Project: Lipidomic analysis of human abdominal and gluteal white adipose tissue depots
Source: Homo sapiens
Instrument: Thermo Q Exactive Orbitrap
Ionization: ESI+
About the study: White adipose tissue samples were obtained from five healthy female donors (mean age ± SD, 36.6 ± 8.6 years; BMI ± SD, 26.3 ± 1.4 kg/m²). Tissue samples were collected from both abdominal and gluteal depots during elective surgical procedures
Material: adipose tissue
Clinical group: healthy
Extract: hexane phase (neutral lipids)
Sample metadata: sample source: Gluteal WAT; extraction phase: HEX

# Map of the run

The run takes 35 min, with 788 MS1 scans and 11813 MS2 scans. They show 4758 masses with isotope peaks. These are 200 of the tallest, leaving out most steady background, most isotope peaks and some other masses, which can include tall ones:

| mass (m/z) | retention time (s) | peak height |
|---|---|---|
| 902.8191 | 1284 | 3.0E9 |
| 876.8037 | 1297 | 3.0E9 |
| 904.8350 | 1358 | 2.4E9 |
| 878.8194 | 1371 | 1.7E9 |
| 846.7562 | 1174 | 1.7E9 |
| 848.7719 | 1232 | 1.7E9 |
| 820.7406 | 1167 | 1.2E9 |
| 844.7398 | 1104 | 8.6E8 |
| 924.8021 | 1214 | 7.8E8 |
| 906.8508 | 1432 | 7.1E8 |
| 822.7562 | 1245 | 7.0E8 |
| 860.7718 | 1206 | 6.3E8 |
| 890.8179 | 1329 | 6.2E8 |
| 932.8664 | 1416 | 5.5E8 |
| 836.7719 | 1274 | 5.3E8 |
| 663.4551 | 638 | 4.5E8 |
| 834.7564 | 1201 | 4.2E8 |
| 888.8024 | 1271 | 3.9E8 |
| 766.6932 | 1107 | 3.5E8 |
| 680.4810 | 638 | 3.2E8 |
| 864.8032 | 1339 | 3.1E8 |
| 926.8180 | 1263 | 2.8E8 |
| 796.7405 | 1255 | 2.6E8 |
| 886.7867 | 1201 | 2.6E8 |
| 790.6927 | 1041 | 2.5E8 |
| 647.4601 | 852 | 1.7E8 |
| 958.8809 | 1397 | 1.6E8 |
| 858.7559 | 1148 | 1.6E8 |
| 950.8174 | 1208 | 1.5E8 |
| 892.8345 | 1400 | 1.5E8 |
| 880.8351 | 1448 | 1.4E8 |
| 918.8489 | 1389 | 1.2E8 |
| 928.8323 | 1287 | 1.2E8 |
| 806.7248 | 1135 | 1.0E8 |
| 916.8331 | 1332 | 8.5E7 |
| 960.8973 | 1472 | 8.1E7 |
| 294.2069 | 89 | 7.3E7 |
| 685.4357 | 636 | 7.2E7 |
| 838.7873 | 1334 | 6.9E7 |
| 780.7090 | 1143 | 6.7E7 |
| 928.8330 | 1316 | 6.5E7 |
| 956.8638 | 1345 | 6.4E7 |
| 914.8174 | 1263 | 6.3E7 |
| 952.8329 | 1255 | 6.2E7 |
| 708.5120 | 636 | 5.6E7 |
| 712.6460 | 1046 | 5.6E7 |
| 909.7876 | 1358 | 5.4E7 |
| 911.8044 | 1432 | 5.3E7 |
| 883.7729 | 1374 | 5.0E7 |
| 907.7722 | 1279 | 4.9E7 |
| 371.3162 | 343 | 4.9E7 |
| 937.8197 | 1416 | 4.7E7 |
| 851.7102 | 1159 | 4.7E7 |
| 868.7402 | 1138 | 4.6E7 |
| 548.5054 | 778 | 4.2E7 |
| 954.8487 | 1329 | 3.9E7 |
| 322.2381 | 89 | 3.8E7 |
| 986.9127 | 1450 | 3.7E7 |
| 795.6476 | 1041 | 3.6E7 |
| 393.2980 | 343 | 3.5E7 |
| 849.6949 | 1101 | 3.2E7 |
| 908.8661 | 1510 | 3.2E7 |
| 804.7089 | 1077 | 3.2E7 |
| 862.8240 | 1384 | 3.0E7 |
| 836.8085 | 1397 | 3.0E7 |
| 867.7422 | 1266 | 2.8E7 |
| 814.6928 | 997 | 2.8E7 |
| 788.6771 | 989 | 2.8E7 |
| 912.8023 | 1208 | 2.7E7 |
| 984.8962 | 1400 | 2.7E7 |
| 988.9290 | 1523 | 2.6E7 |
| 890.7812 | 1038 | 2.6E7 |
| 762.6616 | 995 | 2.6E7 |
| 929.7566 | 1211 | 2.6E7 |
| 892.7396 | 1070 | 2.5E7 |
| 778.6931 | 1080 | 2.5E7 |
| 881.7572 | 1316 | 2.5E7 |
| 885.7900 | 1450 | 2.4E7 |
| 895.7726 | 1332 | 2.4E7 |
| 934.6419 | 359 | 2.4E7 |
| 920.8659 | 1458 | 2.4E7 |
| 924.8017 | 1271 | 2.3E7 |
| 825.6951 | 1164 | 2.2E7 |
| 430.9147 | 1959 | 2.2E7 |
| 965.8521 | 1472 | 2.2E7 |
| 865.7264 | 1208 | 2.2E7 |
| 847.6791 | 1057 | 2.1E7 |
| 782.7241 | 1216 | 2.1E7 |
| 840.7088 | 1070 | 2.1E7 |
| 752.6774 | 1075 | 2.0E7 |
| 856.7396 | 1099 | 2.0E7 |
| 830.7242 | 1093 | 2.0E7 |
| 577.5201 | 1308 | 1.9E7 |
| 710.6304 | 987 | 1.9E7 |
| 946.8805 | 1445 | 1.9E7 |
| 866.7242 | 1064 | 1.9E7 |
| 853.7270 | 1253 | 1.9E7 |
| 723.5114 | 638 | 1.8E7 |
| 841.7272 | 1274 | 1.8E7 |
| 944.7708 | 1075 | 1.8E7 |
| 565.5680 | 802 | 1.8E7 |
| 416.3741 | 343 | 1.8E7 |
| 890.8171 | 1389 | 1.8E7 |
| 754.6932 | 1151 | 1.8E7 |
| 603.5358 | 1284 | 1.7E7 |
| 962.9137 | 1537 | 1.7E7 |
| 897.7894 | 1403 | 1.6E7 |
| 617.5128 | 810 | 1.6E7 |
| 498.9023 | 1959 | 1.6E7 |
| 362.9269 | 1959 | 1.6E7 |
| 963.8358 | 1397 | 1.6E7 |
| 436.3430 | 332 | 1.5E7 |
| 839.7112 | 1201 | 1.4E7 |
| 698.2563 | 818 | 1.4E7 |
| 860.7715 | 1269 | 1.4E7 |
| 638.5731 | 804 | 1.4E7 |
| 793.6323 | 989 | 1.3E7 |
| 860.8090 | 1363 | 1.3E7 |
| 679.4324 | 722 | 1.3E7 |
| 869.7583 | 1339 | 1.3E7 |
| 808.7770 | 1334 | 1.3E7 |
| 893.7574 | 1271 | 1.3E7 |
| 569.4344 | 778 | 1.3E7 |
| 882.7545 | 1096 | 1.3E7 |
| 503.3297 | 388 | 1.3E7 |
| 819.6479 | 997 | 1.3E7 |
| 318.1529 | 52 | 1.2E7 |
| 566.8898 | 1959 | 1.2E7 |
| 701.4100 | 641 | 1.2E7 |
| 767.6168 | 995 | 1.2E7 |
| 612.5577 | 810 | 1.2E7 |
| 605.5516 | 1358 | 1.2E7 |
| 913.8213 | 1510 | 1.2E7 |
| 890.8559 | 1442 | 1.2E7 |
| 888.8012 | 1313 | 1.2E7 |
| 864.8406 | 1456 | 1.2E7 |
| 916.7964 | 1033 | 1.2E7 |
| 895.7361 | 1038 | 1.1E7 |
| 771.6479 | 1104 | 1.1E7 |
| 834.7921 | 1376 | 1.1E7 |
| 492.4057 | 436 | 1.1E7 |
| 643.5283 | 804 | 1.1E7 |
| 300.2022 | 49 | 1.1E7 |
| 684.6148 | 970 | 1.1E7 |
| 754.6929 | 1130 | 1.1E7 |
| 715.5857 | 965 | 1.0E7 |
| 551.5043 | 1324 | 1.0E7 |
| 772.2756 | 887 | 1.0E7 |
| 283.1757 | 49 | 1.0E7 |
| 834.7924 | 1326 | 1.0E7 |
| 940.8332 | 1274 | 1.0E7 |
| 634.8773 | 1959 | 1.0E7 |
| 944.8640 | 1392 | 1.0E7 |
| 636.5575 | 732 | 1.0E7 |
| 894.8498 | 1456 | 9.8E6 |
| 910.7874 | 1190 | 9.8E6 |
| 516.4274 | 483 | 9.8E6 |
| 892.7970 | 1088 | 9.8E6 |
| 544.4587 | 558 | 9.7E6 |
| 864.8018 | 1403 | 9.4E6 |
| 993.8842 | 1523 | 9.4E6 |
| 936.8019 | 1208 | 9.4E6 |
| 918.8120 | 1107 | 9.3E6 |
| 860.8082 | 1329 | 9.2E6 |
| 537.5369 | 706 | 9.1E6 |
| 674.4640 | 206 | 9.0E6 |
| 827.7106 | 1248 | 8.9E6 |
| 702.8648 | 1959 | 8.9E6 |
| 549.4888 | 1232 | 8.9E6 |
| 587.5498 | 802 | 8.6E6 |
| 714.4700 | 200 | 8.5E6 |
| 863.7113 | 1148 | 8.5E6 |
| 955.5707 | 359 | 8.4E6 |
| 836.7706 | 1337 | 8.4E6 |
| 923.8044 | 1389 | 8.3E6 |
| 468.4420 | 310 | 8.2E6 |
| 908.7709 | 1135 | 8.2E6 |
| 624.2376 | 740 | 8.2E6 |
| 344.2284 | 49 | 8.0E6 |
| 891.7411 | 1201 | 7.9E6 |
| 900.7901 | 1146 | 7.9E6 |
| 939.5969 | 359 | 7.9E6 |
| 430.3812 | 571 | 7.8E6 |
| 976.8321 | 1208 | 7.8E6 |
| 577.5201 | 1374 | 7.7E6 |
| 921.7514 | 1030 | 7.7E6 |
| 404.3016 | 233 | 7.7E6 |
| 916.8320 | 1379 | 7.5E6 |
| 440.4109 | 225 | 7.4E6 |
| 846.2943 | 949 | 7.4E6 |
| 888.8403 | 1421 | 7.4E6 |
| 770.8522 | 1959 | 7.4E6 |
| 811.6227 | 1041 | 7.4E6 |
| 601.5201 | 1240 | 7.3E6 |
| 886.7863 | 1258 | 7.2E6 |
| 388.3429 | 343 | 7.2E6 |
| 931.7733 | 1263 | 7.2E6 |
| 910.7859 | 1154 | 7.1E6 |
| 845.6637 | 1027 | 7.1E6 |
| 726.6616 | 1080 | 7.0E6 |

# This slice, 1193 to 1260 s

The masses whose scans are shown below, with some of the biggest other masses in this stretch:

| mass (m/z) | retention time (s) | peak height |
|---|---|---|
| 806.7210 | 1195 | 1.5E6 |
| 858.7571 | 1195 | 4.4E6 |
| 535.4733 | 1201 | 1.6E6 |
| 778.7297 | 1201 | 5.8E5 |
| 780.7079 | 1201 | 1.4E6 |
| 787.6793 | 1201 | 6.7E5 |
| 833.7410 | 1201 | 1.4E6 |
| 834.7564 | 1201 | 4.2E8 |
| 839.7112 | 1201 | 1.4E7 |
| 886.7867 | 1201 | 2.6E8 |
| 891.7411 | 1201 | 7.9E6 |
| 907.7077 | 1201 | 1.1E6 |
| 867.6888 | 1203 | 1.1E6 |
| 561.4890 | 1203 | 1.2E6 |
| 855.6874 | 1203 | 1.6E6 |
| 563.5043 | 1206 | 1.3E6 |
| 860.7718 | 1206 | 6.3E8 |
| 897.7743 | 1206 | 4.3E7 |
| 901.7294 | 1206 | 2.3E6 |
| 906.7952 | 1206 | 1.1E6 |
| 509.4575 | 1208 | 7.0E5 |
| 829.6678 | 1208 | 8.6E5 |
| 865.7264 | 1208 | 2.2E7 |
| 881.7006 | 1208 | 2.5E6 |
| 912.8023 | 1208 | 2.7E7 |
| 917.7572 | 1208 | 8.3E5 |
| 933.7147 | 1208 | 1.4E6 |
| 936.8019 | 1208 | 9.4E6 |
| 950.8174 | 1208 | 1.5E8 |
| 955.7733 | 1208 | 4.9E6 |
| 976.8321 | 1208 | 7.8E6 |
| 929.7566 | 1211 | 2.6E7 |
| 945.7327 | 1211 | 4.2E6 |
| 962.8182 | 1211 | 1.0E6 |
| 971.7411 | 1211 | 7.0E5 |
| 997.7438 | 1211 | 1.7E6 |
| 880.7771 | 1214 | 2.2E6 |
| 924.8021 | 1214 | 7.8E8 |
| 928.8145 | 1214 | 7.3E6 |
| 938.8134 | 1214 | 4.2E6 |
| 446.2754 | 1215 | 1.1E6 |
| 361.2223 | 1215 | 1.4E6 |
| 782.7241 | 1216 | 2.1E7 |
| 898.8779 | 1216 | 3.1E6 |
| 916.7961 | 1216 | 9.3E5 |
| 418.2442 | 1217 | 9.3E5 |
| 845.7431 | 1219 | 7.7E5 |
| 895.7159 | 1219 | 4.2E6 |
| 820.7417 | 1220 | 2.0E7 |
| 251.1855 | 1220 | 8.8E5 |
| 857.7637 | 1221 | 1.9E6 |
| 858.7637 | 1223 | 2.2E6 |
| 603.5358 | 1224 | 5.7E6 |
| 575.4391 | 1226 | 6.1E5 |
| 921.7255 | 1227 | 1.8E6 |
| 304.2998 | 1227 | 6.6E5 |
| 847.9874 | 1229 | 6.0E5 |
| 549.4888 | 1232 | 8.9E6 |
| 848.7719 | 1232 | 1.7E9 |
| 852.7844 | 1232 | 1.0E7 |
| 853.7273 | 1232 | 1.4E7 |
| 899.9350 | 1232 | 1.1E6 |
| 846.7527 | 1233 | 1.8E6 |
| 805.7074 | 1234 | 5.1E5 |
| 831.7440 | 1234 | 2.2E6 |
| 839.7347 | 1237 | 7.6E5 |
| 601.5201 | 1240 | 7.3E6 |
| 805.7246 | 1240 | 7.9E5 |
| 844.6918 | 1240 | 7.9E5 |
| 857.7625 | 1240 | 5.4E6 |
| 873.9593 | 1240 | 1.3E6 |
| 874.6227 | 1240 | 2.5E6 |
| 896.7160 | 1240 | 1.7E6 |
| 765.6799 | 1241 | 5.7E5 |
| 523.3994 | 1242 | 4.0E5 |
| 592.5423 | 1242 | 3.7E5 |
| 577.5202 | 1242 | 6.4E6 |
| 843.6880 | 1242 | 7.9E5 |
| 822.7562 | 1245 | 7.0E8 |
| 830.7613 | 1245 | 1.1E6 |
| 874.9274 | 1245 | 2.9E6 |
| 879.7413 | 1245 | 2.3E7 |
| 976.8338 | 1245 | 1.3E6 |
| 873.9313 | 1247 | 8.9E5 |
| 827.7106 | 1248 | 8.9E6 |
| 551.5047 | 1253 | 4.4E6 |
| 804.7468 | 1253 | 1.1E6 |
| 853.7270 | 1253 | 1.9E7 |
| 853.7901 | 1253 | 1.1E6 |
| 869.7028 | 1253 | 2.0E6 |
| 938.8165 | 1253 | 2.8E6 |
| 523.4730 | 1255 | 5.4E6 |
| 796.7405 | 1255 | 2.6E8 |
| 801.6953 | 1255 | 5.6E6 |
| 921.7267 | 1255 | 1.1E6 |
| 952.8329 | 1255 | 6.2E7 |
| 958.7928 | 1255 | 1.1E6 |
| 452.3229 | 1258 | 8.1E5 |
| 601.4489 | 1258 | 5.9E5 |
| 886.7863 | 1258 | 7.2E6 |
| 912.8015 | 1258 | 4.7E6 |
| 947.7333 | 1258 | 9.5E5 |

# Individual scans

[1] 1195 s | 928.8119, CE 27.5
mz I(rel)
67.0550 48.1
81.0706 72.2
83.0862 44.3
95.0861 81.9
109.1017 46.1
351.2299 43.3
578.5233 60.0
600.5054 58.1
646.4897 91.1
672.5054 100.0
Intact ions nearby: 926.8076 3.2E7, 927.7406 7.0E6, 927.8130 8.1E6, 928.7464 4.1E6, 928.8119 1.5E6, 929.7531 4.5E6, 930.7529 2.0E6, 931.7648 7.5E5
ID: Small ions: 109.1017 C8H13+, 95.0861 C7H11+, 83.0862 C6H11+, 81.0706 C6H9+, 67.0550 C5H7+. Formula: undetermined. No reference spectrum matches. The spectrum may be mixed.

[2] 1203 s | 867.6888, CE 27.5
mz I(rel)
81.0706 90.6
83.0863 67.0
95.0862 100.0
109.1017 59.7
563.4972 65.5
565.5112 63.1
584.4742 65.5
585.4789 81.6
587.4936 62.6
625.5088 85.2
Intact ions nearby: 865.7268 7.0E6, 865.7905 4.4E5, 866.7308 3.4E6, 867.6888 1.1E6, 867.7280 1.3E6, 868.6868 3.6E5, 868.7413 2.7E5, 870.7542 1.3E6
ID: Ion formula probably C53H96KO6+. The spectrum may be mixed.
Peaks: m/z 81.0706 C6H9+; m/z 83.0863 C6H11+; m/z 95.0862 C7H11+; m/z 109.1017 C8H13+; m/z 563.4972 C38H68K+

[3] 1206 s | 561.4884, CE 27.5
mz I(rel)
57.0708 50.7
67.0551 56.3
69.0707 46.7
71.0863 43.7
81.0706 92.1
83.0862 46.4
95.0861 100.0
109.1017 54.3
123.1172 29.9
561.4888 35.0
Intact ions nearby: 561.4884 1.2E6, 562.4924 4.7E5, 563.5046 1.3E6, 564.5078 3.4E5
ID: Ion formula C36H65O4+; adduct and structure open. Estimated probability 1.00.
Peaks: m/z 57.0708 C4H9+; m/z 67.0551 C5H7+; m/z 69.0707 C5H9+; m/z 71.0863 C5H11+; m/z 81.0706 C6H9+; m/z 83.0862 C6H11+; m/z 95.0861 C7H11+; m/z 109.1017 C8H13+; m/z 561.4888 C36H65O4+ precursor

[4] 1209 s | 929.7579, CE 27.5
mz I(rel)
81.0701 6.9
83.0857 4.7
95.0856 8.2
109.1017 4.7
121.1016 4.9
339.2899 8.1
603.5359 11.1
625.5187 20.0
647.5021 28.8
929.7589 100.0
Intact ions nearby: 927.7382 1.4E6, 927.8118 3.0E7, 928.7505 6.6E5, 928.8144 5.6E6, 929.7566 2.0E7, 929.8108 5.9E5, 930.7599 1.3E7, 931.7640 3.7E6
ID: C59H102NaO6+; most likely C59H102O6 as [M+Na]+. No structure assigned. Estimated probability 0.92.
Peaks: m/z 81.0701 C6H9+; m/z 83.0857 C6H11+; m/z 95.0856 C7H11+; m/z 109.1017 C8H13+; m/z 339.2899 C21H39O3+; m/z 625.5187 C39H70NaO4+; m/z 647.5021 C41H68NaO4+; m/z 929.7589 C59H102NaO6+ precursor

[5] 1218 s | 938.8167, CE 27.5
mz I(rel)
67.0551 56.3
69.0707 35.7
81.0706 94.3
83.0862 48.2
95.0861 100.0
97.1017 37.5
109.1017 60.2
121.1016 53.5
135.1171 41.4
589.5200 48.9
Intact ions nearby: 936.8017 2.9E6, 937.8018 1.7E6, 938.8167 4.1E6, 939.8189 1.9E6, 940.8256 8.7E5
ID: Ion formula C60H108NO6+; adduct and structure open. Estimated probability 0.93. Likely class: Glycerolipids.
Peaks: m/z 67.0551 C5H7+; m/z 69.0707 C5H9+; m/z 81.0706 C6H9+; m/z 83.0862 C6H11+; m/z 95.0861 C7H11+; m/z 97.1017 C7H13+; m/z 109.1017 C8H13+; m/z 589.5200 C38H69O4+

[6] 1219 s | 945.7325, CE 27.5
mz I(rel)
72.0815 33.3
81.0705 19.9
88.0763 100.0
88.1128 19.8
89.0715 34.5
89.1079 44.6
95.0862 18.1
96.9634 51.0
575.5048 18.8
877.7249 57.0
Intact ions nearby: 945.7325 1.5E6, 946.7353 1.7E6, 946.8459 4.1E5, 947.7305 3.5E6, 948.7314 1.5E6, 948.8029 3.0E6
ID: Elutes with scan 4, and together they fit one molecule, C59H102O6, as [M+Na]+ there and [M+K]+ here. That would make the ion C59H102KO6+.

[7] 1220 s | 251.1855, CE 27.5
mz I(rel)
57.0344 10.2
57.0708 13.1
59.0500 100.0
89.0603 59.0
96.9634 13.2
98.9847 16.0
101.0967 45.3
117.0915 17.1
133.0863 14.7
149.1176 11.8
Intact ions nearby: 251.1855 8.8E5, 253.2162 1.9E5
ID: C12H27O5+; most likely C12H26O5 as [M+H]+. No structure assigned. Estimated probability 0.98.
Peaks: m/z 57.0344 C3H5O+; m/z 57.0708 C4H9+ loss of C8H18O5; m/z 59.0500 C3H7O+ loss of C9H20O4; m/z 89.0603 C4H9O2+ loss of C8H18O3; m/z 101.0967 C6H13O+ loss of C6H14O4; m/z 117.0915 C6H13O2+ loss of C6H14O3; m/z 133.0863 C6H13O3+ loss of C6H14O2

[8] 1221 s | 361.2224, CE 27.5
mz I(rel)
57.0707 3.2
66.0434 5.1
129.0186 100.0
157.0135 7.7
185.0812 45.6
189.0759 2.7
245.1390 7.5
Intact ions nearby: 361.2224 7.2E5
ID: [M+H]+ of Tributyl citrate (C18H32O7); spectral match. CCCCOC(=O)CC(O)(CC(=O)OCCCC)C(=O)OCCCC. Belongs to Organic acids and derivatives > Carboxylic acids and derivatives.
Peaks: m/z 57.0707 C4H9+ (piece *CCCC); m/z 129.0186 C5H5O4+; m/z 157.0135 C6H5O5+; m/z 185.0812 C9H13O4+ loss of C9H20O3

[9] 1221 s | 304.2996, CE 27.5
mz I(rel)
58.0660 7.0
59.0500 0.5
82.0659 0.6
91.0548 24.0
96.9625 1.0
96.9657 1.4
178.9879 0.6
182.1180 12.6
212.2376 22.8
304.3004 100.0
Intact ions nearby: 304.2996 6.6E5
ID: [M]+ of C21H38N: Benzododecinium, CCCCCCCCCCCC[N+](C)(C)Cc1ccccc1, or an isomer much like it. Estimated probability 0.99. Likely class: Benzene and substituted derivatives.
Peaks: m/z 58.0660 C3H8N+; m/z 91.0548 C7H7+; m/z 212.2376 C14H30N+ loss of C7H8; m/z 304.3004 C21H38N+ precursor

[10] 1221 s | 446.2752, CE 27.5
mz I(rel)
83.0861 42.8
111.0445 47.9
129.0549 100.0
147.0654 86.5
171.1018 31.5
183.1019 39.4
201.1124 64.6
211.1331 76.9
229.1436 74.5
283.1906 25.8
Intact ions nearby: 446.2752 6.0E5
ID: C22H40NO8+; most likely C22H36O8 as [M+NH4]+. No structure assigned. Estimated probability 0.92.
Structure candidates for C22H36O8 [M+NH4]+, most likely first: O=C1CCCCC(=O)OCCCCOC(=O)CCCCC(=O)OCCCCCCO1 (in silico) (0.09); CC1(C)COC(=O)CCCCC(=O)OCC(C)(C)COC(=O)CCCCC(=O)OC1 (0.04); O=C1CCCCCCC(=O)OCCCCOC(=O)CCCCC(=O)OCCCCO1 (in silico) (0.03); not listed (0.84)
Peaks: m/z 83.0861 C6H11+; m/z 111.0445 C6H7O2+; m/z 129.0549 C6H9O3+; m/z 147.0654 C6H11O4+; m/z 171.1018 C9H15O3+; m/z 183.1019 C10H15O3+; m/z 201.1124 C10H17O4+; m/z 211.1331 C12H19O3+; m/z 229.1436 C12H21O4+

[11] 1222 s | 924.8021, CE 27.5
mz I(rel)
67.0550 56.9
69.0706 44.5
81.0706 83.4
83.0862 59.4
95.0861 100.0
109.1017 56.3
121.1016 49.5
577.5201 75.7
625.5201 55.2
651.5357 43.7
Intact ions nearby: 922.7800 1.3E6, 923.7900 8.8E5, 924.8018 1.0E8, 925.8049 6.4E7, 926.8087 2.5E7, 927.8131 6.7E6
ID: This mass peaks at the same time as that of scan 4, and together they fit one molecule, C59H102O6, as [M+Na]+ there and [M+NH4]+ here. Level 3: TG 56:6 | C59H102O6 | [M+NH4]+.
Peaks: m/z 67.0550 C5H7+; m/z 69.0706 C5H9+; m/z 81.0706 C6H9+; m/z 83.0862 C6H11+; m/z 95.0861 C7H11+; m/z 109.1017 C8H13+; m/z 577.5201 C37H69O4+; m/z 625.5201 C41H69O4+; m/z 651.5357 C43H71O4+

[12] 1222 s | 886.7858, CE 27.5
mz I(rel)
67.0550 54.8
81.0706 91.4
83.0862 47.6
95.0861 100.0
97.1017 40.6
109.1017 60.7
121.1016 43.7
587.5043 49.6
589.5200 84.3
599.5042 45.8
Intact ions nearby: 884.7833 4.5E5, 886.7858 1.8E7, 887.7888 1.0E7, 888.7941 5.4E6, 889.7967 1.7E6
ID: Lipid: TG 53:4 (C56H100O6, [M+NH4]+).
Peaks: m/z 67.0550 C5H7+; m/z 81.0706 C6H9+; m/z 83.0862 C6H11+; m/z 95.0861 C7H11+; m/z 97.1017 C7H13+; m/z 109.1017 C8H13+; m/z 587.5043 C38H67O4+; m/z 589.5200 C38H69O4+; m/z 599.5042 C39H67O4+

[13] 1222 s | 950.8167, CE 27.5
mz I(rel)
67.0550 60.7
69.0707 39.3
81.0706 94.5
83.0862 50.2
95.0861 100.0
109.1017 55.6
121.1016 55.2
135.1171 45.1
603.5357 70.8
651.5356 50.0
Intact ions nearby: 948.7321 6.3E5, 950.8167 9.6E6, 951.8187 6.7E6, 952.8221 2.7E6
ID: [M+NH4]+ of TG 58:7, C61H104O6 (rule-based lipid annotation).
Peaks: m/z 67.0550 C5H7+; m/z 69.0707 C5H9+; m/z 81.0706 C6H9+; m/z 83.0862 C6H11+; m/z 95.0861 C7H11+; m/z 109.1017 C8H13+; m/z 603.5357 C39H71O4+; m/z 651.5356 C43H71O4+

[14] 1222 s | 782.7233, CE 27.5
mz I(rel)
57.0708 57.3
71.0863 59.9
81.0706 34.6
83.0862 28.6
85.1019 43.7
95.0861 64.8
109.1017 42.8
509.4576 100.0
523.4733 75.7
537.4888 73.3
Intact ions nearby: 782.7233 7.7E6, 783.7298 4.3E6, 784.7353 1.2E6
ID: Lipid: TG 45:0 (C48H92O6, [M+NH4]+). Only the total of carbons and double bonds is known.
Peaks: m/z 57.0708 C4H9+; m/z 71.0863 C5H11+; m/z 81.0706 C6H9+; m/z 83.0862 C6H11+; m/z 85.1019 C6H13+; m/z 95.0861 C7H11+; m/z 109.1017 C8H13+; m/z 509.4576 C32H61O4+; m/z 523.4733 C33H63O4+; m/z 537.4888 C34H65O4+

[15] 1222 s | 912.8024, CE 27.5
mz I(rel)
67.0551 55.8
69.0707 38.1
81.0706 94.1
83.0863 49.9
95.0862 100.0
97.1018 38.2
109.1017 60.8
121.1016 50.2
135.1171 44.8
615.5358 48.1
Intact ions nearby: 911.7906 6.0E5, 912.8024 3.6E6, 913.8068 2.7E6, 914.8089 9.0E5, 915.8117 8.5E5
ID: Level 3: TG 55:5 | C58H102O6 | [M+NH4]+. Sum composition; the individual chains are not resolved.
Peaks: m/z 67.0551 C5H7+; m/z 69.0707 C5H9+; m/z 81.0706 C6H9+; m/z 83.0863 C6H11+; m/z 95.0862 C7H11+; m/z 97.1018 C7H13+; m/z 109.1017 C8H13+; m/z 615.5358 C40H71O4+

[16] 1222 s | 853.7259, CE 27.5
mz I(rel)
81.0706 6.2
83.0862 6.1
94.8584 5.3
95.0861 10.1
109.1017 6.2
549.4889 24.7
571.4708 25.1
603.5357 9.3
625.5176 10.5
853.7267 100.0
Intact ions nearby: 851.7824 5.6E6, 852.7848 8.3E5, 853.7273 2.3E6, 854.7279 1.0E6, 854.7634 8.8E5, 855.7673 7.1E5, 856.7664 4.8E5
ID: C53H98NaO6+; most likely C53H98O6 as [M+Na]+. No structure assigned. Estimated probability 0.92. Likely class: Glycerolipids.
Peaks: m/z 81.0706 C6H9+; m/z 83.0862 C6H11+; m/z 95.0861 C7H11+; m/z 109.1017 C8H13+; m/z 571.4708 C35H64NaO4+; m/z 625.5176 C39H70NaO4+; m/z 853.7267 C53H98NaO6+ precursor

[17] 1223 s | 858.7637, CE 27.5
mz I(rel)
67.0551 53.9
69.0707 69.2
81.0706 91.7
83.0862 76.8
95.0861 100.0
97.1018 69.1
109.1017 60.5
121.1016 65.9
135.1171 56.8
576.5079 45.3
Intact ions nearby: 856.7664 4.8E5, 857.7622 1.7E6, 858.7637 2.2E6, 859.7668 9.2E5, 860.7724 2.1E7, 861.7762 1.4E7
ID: Ion formula probably C55H101O6+.

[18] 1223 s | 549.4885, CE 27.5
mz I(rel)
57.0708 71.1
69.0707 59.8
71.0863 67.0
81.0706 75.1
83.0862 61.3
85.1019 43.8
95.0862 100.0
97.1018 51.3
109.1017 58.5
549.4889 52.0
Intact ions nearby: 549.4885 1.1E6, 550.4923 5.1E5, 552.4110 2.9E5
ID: Elutes with scan 16, whose fragments include this mass, so it may be a piece formed before the scan. Going by this scan only: C35H65O4+; most likely C35H66O5 as [M+H-H2O]+. No structure assigned. Estimated probability 0.96. Likely class: Glycerolipids.
Peaks: m/z 57.0708 C4H9+; m/z 69.0707 C5H9+; m/z 71.0863 C5H11+; m/z 81.0706 C6H9+; m/z 83.0862 C6H11+; m/z 85.1019 C6H13+; m/z 95.0862 C7H11+; m/z 97.1018 C7H13+; m/z 109.1017 C8H13+; m/z 549.4889 C35H65O4+ precursor

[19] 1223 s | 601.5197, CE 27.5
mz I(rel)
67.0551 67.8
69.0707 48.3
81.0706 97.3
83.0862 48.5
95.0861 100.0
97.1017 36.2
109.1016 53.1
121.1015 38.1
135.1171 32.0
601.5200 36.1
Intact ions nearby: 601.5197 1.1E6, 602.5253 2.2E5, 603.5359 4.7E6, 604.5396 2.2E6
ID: Ion formula C39H69O4+; adduct and structure open. Estimated probability 0.99. Likely class: Glycerolipids.
Peaks: m/z 67.0551 C5H7+; m/z 69.0707 C5H9+; m/z 81.0706 C6H9+; m/z 83.0862 C6H11+; m/z 95.0861 C7H11+; m/z 97.1017 C7H13+; m/z 109.1016 C8H13+; m/z 601.5200 C39H69O4+ precursor

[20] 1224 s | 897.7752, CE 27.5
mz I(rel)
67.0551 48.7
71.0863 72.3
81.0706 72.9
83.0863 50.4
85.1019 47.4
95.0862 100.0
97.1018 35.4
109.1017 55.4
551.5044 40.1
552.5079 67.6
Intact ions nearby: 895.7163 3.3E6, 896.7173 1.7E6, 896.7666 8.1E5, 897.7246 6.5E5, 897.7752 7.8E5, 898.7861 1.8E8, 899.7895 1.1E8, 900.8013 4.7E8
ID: Ion formula probably C57H102NO6+.

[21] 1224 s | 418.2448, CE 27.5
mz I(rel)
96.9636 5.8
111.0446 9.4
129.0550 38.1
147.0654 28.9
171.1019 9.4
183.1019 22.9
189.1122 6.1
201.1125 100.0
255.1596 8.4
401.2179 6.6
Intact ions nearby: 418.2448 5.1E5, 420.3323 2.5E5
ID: Ion formula C20H36NO8+; adduct and structure open. Estimated probability 1.00.
Peaks: m/z 111.0446 C6H7O2+; m/z 129.0550 C6H9O3+; m/z 147.0654 C6H11O4+; m/z 171.1019 C9H15O3+; m/z 183.1019 C10H15O3+; m/z 189.1122 C9H17O4+; m/z 201.1125 C10H17O4+; m/z 255.1596 C14H23O4+ loss of C6H13NO4; m/z 401.2179 C20H33O8+ loss of NH3

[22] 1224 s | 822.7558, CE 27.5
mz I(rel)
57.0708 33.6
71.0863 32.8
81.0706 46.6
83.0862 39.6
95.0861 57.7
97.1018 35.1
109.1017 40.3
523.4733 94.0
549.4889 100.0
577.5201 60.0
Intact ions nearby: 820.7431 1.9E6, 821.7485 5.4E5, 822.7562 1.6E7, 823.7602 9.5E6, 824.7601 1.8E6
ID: Level 3: TG 48:1 | C51H96O6 | [M+NH4]+.
Peaks: m/z 57.0708 C4H9+; m/z 71.0863 C5H11+; m/z 81.0706 C6H9+; m/z 83.0862 C6H11+; m/z 95.0861 C7H11+; m/z 97.1018 C7H13+; m/z 109.1017 C8H13+; m/z 523.4733 C33H63O4+; m/z 549.4889 C35H65O4+; m/z 577.5201 C37H69O4+

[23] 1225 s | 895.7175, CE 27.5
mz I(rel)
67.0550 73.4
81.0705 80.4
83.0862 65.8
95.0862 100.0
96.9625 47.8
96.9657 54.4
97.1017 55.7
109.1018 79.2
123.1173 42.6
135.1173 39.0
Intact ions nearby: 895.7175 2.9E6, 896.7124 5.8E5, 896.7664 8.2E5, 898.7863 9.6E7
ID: Ion formula probably C55H100KO6+.
Peaks: m/z 67.0550 C5H7+; m/z 81.0705 C6H9+; m/z 83.0862 C6H11+; m/z 95.0862 C7H11+; m/z 97.1017 C7H13+; m/z 109.1018 C8H13+

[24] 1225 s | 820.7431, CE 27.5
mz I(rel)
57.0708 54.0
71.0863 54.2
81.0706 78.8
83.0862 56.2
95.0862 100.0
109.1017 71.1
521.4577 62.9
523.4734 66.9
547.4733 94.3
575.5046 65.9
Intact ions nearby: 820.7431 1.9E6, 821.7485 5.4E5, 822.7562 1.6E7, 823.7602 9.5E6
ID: triacylglycerol; TG 48:2; C51H94O6; [M+NH4]+. Sum composition; the individual chains are not resolved.
Peaks: m/z 57.0708 C4H9+; m/z 71.0863 C5H11+; m/z 81.0706 C6H9+; m/z 83.0862 C6H11+; m/z 95.0862 C7H11+; m/z 109.1017 C8H13+; m/z 521.4577 C33H61O4+; m/z 523.4734 C33H63O4+; m/z 547.4733 C35H63O4+; m/z 575.5046 C37H67O4+

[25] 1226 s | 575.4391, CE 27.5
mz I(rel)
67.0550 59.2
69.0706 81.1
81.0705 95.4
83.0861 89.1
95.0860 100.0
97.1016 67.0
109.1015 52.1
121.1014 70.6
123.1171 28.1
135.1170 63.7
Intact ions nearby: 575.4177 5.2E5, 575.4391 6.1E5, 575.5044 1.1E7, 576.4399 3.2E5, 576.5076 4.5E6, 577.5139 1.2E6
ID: Small ions: 109.1015 C8H13+, 97.1016 C7H13+, 95.0860 C7H11+, 83.0861 C6H11+, 81.0705 C6H9+, 69.0706 C5H9+, 67.0550 C5H7+. Formula candidates: C29H59N4O7+ 0.16. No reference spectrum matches. The spectrum may be mixed.

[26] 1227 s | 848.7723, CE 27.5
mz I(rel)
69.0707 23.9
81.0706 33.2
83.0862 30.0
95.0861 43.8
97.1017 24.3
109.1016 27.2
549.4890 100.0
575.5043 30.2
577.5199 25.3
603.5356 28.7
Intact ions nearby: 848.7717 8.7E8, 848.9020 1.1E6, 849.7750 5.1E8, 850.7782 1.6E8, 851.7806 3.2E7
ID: Elutes with scan 16, and the two masses fit one molecule, C53H98O6, as [M+Na]+ there and [M+NH4]+ here. [M+NH4]+ of TG 50:2, C53H98O6 (rule-based lipid annotation).
Peaks: m/z 69.0707 C5H9+; m/z 81.0706 C6H9+; m/z 83.0862 C6H11+; m/z 95.0861 C7H11+; m/z 97.1017 C7H13+; m/z 109.1016 C8H13+; m/z 549.4890 C35H65O4+; m/z 575.5043 C37H67O4+; m/z 577.5199 C37H69O4+; m/z 603.5356 C39H71O4+

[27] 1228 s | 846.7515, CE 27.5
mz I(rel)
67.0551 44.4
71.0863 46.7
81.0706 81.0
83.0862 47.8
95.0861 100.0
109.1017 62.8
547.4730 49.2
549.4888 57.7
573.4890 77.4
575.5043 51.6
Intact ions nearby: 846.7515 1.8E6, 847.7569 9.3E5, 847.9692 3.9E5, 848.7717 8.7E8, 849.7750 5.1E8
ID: C53H100NO6+; most likely C53H96O6 as [M+NH4]+. No structure assigned. Estimated probability 0.91. Likely class: Glycerolipids.
Peaks: m/z 67.0551 C5H7+; m/z 71.0863 C5H11+; m/z 81.0706 C6H9+; m/z 83.0862 C6H11+; m/z 95.0861 C7H11+; m/z 109.1017 C8H13+; m/z 547.4730 C35H63O4+; m/z 549.4888 C35H65O4+; m/z 573.4890 C37H65O4+; m/z 575.5043 C37H67O4+

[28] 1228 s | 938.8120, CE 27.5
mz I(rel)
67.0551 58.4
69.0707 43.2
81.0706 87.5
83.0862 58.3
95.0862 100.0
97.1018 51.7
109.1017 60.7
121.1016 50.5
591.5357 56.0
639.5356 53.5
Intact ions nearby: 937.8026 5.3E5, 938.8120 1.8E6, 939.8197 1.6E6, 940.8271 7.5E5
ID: Ion formula probably C60H106NO6+.

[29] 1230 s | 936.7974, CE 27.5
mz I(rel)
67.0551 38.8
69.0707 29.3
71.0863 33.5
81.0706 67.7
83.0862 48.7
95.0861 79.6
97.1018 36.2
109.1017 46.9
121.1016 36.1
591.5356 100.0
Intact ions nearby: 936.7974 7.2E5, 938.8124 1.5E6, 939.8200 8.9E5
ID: Small ions: 109.1017 C8H13+, 97.1018 C7H13+, 95.0861 C7H11+, 83.0862 C6H11+, 81.0706 C6H9+, 71.0863 C5H11+, 69.0707 C5H9+, 67.0551 C5H7+. Formula: undetermined. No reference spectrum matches.

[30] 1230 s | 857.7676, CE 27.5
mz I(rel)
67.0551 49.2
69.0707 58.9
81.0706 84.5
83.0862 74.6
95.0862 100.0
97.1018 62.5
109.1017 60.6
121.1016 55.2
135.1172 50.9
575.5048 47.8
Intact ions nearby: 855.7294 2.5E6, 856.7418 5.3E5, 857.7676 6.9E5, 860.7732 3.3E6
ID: Small ions: 109.1017 C8H13+, 97.1018 C7H13+, 95.0862 C7H11+, 83.0862 C6H11+, 81.0706 C6H9+, 69.0707 C5H9+, 67.0551 C5H7+. Formula: undetermined. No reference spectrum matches.

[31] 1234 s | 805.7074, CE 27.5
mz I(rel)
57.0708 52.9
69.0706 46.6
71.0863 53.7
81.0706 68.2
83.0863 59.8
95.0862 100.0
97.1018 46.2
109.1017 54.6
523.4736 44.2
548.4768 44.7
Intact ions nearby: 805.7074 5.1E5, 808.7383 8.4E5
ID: Small ions: 109.1017 C8H13+, 97.1018 C7H13+, 95.0862 C7H11+, 83.0863 C6H11+, 81.0706 C6H9+, 71.0863 C5H11+, 69.0706 C5H9+, 57.0708 C4H9+. Formula: undetermined. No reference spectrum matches.

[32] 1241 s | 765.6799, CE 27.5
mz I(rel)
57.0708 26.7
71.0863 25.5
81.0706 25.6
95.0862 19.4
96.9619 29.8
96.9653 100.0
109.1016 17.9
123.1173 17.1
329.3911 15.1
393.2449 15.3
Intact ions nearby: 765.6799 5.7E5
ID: Small ions: 109.1016 C8H13+, 95.0862 C7H11+, 81.0706 C6H9+, 71.0863 C5H11+. Formula: undetermined. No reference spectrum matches.

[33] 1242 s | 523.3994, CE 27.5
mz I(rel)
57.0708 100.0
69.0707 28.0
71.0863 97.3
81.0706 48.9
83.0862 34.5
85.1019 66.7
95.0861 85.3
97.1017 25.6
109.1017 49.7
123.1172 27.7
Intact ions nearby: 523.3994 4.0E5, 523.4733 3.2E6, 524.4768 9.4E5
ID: Small ions: 109.1017 C8H13+, 97.1017 C7H13+, 95.0861 C7H11+, 85.1019 C6H13+, 83.0862 C6H11+, 81.0706 C6H9+, 71.0863 C5H11+, 69.0707 C5H9+. Formula: undetermined. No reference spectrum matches. The spectrum may be mixed.

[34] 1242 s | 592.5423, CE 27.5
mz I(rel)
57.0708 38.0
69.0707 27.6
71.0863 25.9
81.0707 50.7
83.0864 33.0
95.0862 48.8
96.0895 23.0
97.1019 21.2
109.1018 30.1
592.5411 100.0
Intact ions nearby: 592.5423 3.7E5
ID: Small ions: 109.1018 C8H13+, 97.1019 C7H13+, 95.0862 C7H11+, 83.0864 C6H11+, 81.0707 C6H9+, 71.0863 C5H11+, 69.0707 C5H9+. Formula: undetermined. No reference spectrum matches.

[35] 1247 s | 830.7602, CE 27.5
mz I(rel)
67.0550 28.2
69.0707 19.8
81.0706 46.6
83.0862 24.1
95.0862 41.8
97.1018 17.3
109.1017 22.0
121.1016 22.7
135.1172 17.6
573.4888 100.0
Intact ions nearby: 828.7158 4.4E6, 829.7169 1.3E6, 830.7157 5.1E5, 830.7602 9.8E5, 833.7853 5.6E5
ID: Ion formula probably C53H100NO5+.
Peaks: m/z 67.0550 C5H7+; m/z 69.0707 C5H9+; m/z 81.0706 C6H9+; m/z 83.0862 C6H11+; m/z 95.0862 C7H11+; m/z 97.1018 C7H13+; m/z 109.1017 C8H13+; m/z 573.4888 C37H65O4+

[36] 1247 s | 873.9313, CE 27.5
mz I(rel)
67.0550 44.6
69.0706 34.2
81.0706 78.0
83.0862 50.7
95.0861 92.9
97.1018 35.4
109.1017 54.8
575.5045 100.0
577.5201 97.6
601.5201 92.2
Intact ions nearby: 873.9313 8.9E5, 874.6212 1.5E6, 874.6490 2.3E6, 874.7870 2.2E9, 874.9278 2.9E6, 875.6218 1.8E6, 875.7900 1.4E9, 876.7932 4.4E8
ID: Small ions: 109.1017 C8H13+, 97.1018 C7H13+, 95.0861 C7H11+, 83.0862 C6H11+, 81.0706 C6H9+, 69.0706 C5H9+, 67.0550 C5H7+. Formula: undetermined. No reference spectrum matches.

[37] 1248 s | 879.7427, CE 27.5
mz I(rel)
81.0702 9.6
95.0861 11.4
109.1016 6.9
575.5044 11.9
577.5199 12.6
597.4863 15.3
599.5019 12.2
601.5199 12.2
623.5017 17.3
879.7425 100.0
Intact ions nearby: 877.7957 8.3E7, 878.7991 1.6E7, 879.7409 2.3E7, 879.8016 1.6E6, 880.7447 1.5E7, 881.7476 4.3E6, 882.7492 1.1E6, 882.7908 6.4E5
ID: Ion formula C55H100NaO6+; adduct and structure open. Estimated probability 0.97. Likely class: Glycerolipids.
Peaks: m/z 81.0702 C6H9+; m/z 95.0861 C7H11+; m/z 109.1016 C8H13+; m/z 597.4863 C37H66NaO4+; m/z 599.5019 C37H68NaO4+; m/z 879.7425 C55H100NaO6+ precursor

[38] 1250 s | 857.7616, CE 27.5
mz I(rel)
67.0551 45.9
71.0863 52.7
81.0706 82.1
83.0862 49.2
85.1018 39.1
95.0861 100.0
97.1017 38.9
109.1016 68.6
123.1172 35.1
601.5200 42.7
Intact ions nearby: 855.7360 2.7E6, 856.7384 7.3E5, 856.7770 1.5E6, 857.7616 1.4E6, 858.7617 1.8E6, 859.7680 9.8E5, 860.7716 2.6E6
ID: Small ions: 109.1016 C8H13+, 97.1017 C7H13+, 95.0861 C7H11+, 85.1018 C6H13+, 83.0862 C6H11+, 81.0706 C6H9+, 71.0863 C5H11+, 67.0551 C5H7+. Formula: undetermined. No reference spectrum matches.

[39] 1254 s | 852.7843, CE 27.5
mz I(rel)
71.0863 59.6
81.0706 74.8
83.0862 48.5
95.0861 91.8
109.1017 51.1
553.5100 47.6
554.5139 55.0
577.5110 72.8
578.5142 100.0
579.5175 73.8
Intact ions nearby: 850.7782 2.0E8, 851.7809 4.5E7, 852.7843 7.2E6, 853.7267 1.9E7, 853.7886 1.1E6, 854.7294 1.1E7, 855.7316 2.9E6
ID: Small ions: 109.1017 C8H13+, 95.0861 C7H11+, 83.0862 C6H11+, 81.0706 C6H9+, 71.0863 C5H11+. Formula: undetermined. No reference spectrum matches.

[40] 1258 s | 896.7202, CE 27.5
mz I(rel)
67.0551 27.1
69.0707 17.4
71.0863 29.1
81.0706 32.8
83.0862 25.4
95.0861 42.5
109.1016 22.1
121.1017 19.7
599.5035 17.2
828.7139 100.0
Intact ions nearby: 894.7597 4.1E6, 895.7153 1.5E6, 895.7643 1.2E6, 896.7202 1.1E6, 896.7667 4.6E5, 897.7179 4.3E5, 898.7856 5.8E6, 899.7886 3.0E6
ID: Small ions: 109.1016 C8H13+, 95.0861 C7H11+, 83.0862 C6H11+, 81.0706 C6H9+, 71.0863 C5H11+, 69.0707 C5H9+, 67.0551 C5H7+. Formula: undetermined. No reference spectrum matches.

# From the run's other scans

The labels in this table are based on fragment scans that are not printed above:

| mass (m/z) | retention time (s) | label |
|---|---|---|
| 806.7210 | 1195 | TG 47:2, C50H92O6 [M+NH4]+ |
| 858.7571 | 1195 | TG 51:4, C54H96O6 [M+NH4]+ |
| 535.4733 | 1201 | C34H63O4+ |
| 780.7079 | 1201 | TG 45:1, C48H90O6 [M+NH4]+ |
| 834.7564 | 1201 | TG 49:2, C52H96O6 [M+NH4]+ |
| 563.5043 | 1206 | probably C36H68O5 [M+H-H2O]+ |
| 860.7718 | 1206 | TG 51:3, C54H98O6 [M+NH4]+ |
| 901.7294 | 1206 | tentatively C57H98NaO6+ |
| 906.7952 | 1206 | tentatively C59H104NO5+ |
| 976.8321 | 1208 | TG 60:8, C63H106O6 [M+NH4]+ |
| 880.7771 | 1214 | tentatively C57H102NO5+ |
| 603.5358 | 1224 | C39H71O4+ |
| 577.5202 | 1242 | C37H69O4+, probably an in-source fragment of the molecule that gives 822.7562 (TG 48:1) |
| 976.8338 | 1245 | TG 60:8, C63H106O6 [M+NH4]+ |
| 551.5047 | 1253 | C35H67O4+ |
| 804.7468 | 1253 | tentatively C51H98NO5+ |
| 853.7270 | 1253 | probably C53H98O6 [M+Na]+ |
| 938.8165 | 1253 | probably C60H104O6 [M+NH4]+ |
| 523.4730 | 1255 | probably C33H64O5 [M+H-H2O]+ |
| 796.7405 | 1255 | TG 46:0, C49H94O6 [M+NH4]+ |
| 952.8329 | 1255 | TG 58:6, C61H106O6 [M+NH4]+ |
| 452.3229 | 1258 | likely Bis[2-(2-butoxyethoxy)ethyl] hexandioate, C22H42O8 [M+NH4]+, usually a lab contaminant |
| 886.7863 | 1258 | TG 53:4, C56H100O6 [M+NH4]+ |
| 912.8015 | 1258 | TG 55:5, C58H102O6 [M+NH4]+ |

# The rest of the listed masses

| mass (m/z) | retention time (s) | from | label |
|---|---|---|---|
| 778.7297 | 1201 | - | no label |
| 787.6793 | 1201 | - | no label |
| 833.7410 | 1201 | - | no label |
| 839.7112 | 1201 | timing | probably [M+Na]+ of the molecule that gives 834.7564 (TG 49:2) |
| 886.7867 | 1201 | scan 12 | TG 53:4, C56H100O6 [M+NH4]+ |
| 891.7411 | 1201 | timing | probably [M+Na]+ of the molecule that gives 886.7867 (TG 53:4) |
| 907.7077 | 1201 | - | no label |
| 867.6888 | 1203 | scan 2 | tentatively C53H96KO6+ (the spectrum may be mixed) |
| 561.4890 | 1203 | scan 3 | C36H65O4+ |
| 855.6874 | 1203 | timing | probably [M+K]+ of the molecule that gives 834.7564 (TG 49:2) |
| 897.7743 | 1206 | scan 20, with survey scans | probably an isotope peak of 896.7710 |
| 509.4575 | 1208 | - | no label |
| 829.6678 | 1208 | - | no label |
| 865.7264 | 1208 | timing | probably [M+Na]+ of the molecule that gives 860.7718 (TG 51:3) |
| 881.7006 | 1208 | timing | probably [M+K]+ of the molecule that gives 860.7718 (TG 51:3) |
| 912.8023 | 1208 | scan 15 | TG 55:5, C58H102O6 [M+NH4]+ |
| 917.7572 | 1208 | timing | probably [M+Na]+ of the molecule that gives 912.8023 (TG 55:5) |
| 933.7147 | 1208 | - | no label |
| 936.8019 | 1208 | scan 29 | no label |
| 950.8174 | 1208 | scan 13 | TG 58:7, C61H104O6 [M+NH4]+ |
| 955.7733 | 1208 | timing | probably [M+Na]+ of the molecule that gives 950.8174 (TG 58:7) |
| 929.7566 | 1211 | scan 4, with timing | probably [M+Na]+ of the molecule that gives 924.8021 (TG 56:6) |
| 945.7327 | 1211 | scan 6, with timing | probably [M+K]+ of the molecule that gives 924.8021 (TG 56:6) |
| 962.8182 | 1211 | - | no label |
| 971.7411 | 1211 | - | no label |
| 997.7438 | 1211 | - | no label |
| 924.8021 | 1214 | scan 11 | TG 56:6, C59H102O6 [M+NH4]+ |
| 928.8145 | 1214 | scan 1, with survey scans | probably an isotope peak of 924.8021 |
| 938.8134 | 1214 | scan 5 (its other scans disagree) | C60H108NO6+ |
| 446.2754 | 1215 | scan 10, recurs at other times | probably C22H36O8 [M+NH4]+ (perhaps background, or a peak's tail) |
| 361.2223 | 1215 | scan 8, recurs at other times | putatively Tributyl citrate, C18H32O7 [M+H]+, usually a lab contaminant (perhaps background, or a peak's tail) |
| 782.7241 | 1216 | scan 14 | TG 45:0, C48H92O6 [M+NH4]+ |
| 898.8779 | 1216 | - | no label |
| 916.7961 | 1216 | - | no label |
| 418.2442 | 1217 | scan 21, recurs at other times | C20H36NO8+ (perhaps background, or a peak's tail) |
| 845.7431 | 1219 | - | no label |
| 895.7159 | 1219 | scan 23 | tentatively C55H100KO6+ |
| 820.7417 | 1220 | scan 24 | TG 48:2, C51H94O6 [M+NH4]+ |
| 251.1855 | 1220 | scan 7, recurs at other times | probably C12H26O5 [M+H]+ (perhaps background, or a peak's tail) |
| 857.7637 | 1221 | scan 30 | no label |
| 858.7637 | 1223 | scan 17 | perhaps an isotope peak of C55H101O6+ |
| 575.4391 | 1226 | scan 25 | no label |
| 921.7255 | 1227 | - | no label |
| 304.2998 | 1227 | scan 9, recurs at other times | Benzododecinium or an isomer, C21H38N [M]+, usually a lab contaminant (perhaps background, or a peak's tail) |
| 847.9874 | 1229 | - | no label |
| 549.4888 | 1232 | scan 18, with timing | C35H65O4+, probably an in-source fragment of the molecule that gives 848.7719 (TG 50:2) |
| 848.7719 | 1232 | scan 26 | TG 50:2, C53H98O6 [M+NH4]+ |
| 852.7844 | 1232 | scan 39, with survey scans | probably an isotope peak of 848.7719 |
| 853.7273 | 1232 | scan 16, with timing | probably [M+Na]+ of the molecule that gives 848.7719 (TG 50:2) |
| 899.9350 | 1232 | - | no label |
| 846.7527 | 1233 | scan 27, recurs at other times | probably C53H96O6 [M+NH4]+ (perhaps background, or a peak's tail) |
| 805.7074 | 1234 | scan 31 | no label |
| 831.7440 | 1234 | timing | probably [M+H]+ of the molecule that gives 848.7719 (TG 50:2) |
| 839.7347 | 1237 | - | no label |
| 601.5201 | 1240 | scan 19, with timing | C39H69O4+, probably an in-source fragment of the molecule that gives 879.7413 (C55H100NaO6+) |
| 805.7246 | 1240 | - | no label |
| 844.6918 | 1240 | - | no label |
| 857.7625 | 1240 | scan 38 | no label |
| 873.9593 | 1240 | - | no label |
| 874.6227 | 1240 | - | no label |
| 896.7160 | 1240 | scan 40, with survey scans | probably an isotope peak of 895.7162 |
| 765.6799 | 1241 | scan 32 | no label |
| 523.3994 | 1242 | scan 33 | no label |
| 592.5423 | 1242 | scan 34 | no label |
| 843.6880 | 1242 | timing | probably [M+K]+ of the molecule that gives 822.7562 (TG 48:1) |
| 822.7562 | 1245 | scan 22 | TG 48:1, C51H96O6 [M+NH4]+ |
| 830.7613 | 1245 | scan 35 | tentatively C53H100NO5+ |
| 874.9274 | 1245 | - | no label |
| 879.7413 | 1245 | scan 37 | C55H100NaO6+ |
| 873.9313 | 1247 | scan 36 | no label |
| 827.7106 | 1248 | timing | probably [M+Na]+ of the molecule that gives 822.7562 (TG 48:1) |
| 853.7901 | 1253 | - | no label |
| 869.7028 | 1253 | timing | probably [M+K]+ of the molecule that gives 853.7270 (C53H98O6) |
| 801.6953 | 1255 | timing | probably [M+Na]+ of the molecule that gives 796.7405 (TG 46:0) |
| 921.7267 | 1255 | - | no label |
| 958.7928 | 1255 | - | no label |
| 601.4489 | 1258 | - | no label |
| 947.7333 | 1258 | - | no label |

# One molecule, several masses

- At 1201 s, 2 masses probably come from one molecule, TG 53:4 (C56H100O6): 886.7867 [M+NH4]+ and 891.7411 [M+Na]+.
- At 1201 s, 3 masses probably come from one molecule, TG 49:2 (C52H96O6): 834.7564 [M+NH4]+, 839.7112 [M+Na]+ and 855.6874 [M+K]+.
- At 1206 s, 3 masses probably come from one molecule, TG 51:3 (C54H98O6): 860.7718 [M+NH4]+, 865.7264 [M+Na]+ and 881.7006 [M+K]+.
- At 1208 s, 2 masses probably come from one molecule, TG 58:7 (C61H104O6): 950.8174 [M+NH4]+ and 955.7733 [M+Na]+.
- At 1208 s, 2 masses probably come from one molecule, TG 55:5 (C58H102O6): 912.8023 [M+NH4]+ and 917.7572 [M+Na]+.
- At 1214 s, 3 masses probably come from one molecule, TG 56:6 (C59H102O6): 924.8021 [M+NH4]+, 929.7566 [M+Na]+ and 945.7327 [M+K]+.
- At 1232 s, 4 masses probably come from one molecule, TG 50:2 (C53H98O6): 848.7719 [M+NH4]+, 831.7440 [M+H]+, 853.7273 [M+Na]+ and 549.4888 fragment.
- At 1245 s, 4 masses probably come from one molecule, TG 48:1 (C51H96O6): 822.7562 [M+NH4]+, 827.7106 [M+Na]+, 843.6880 [M+K]+ and 577.5202 fragment.
- At 1253 s, 2 masses probably come from one molecule, C53H98O6: 853.7270 [M+Na]+ and 869.7028 [M+K]+.
- At 1255 s, 2 masses probably come from one molecule, TG 46:0 (C49H94O6): 796.7405 [M+NH4]+ and 801.6953 [M+Na]+.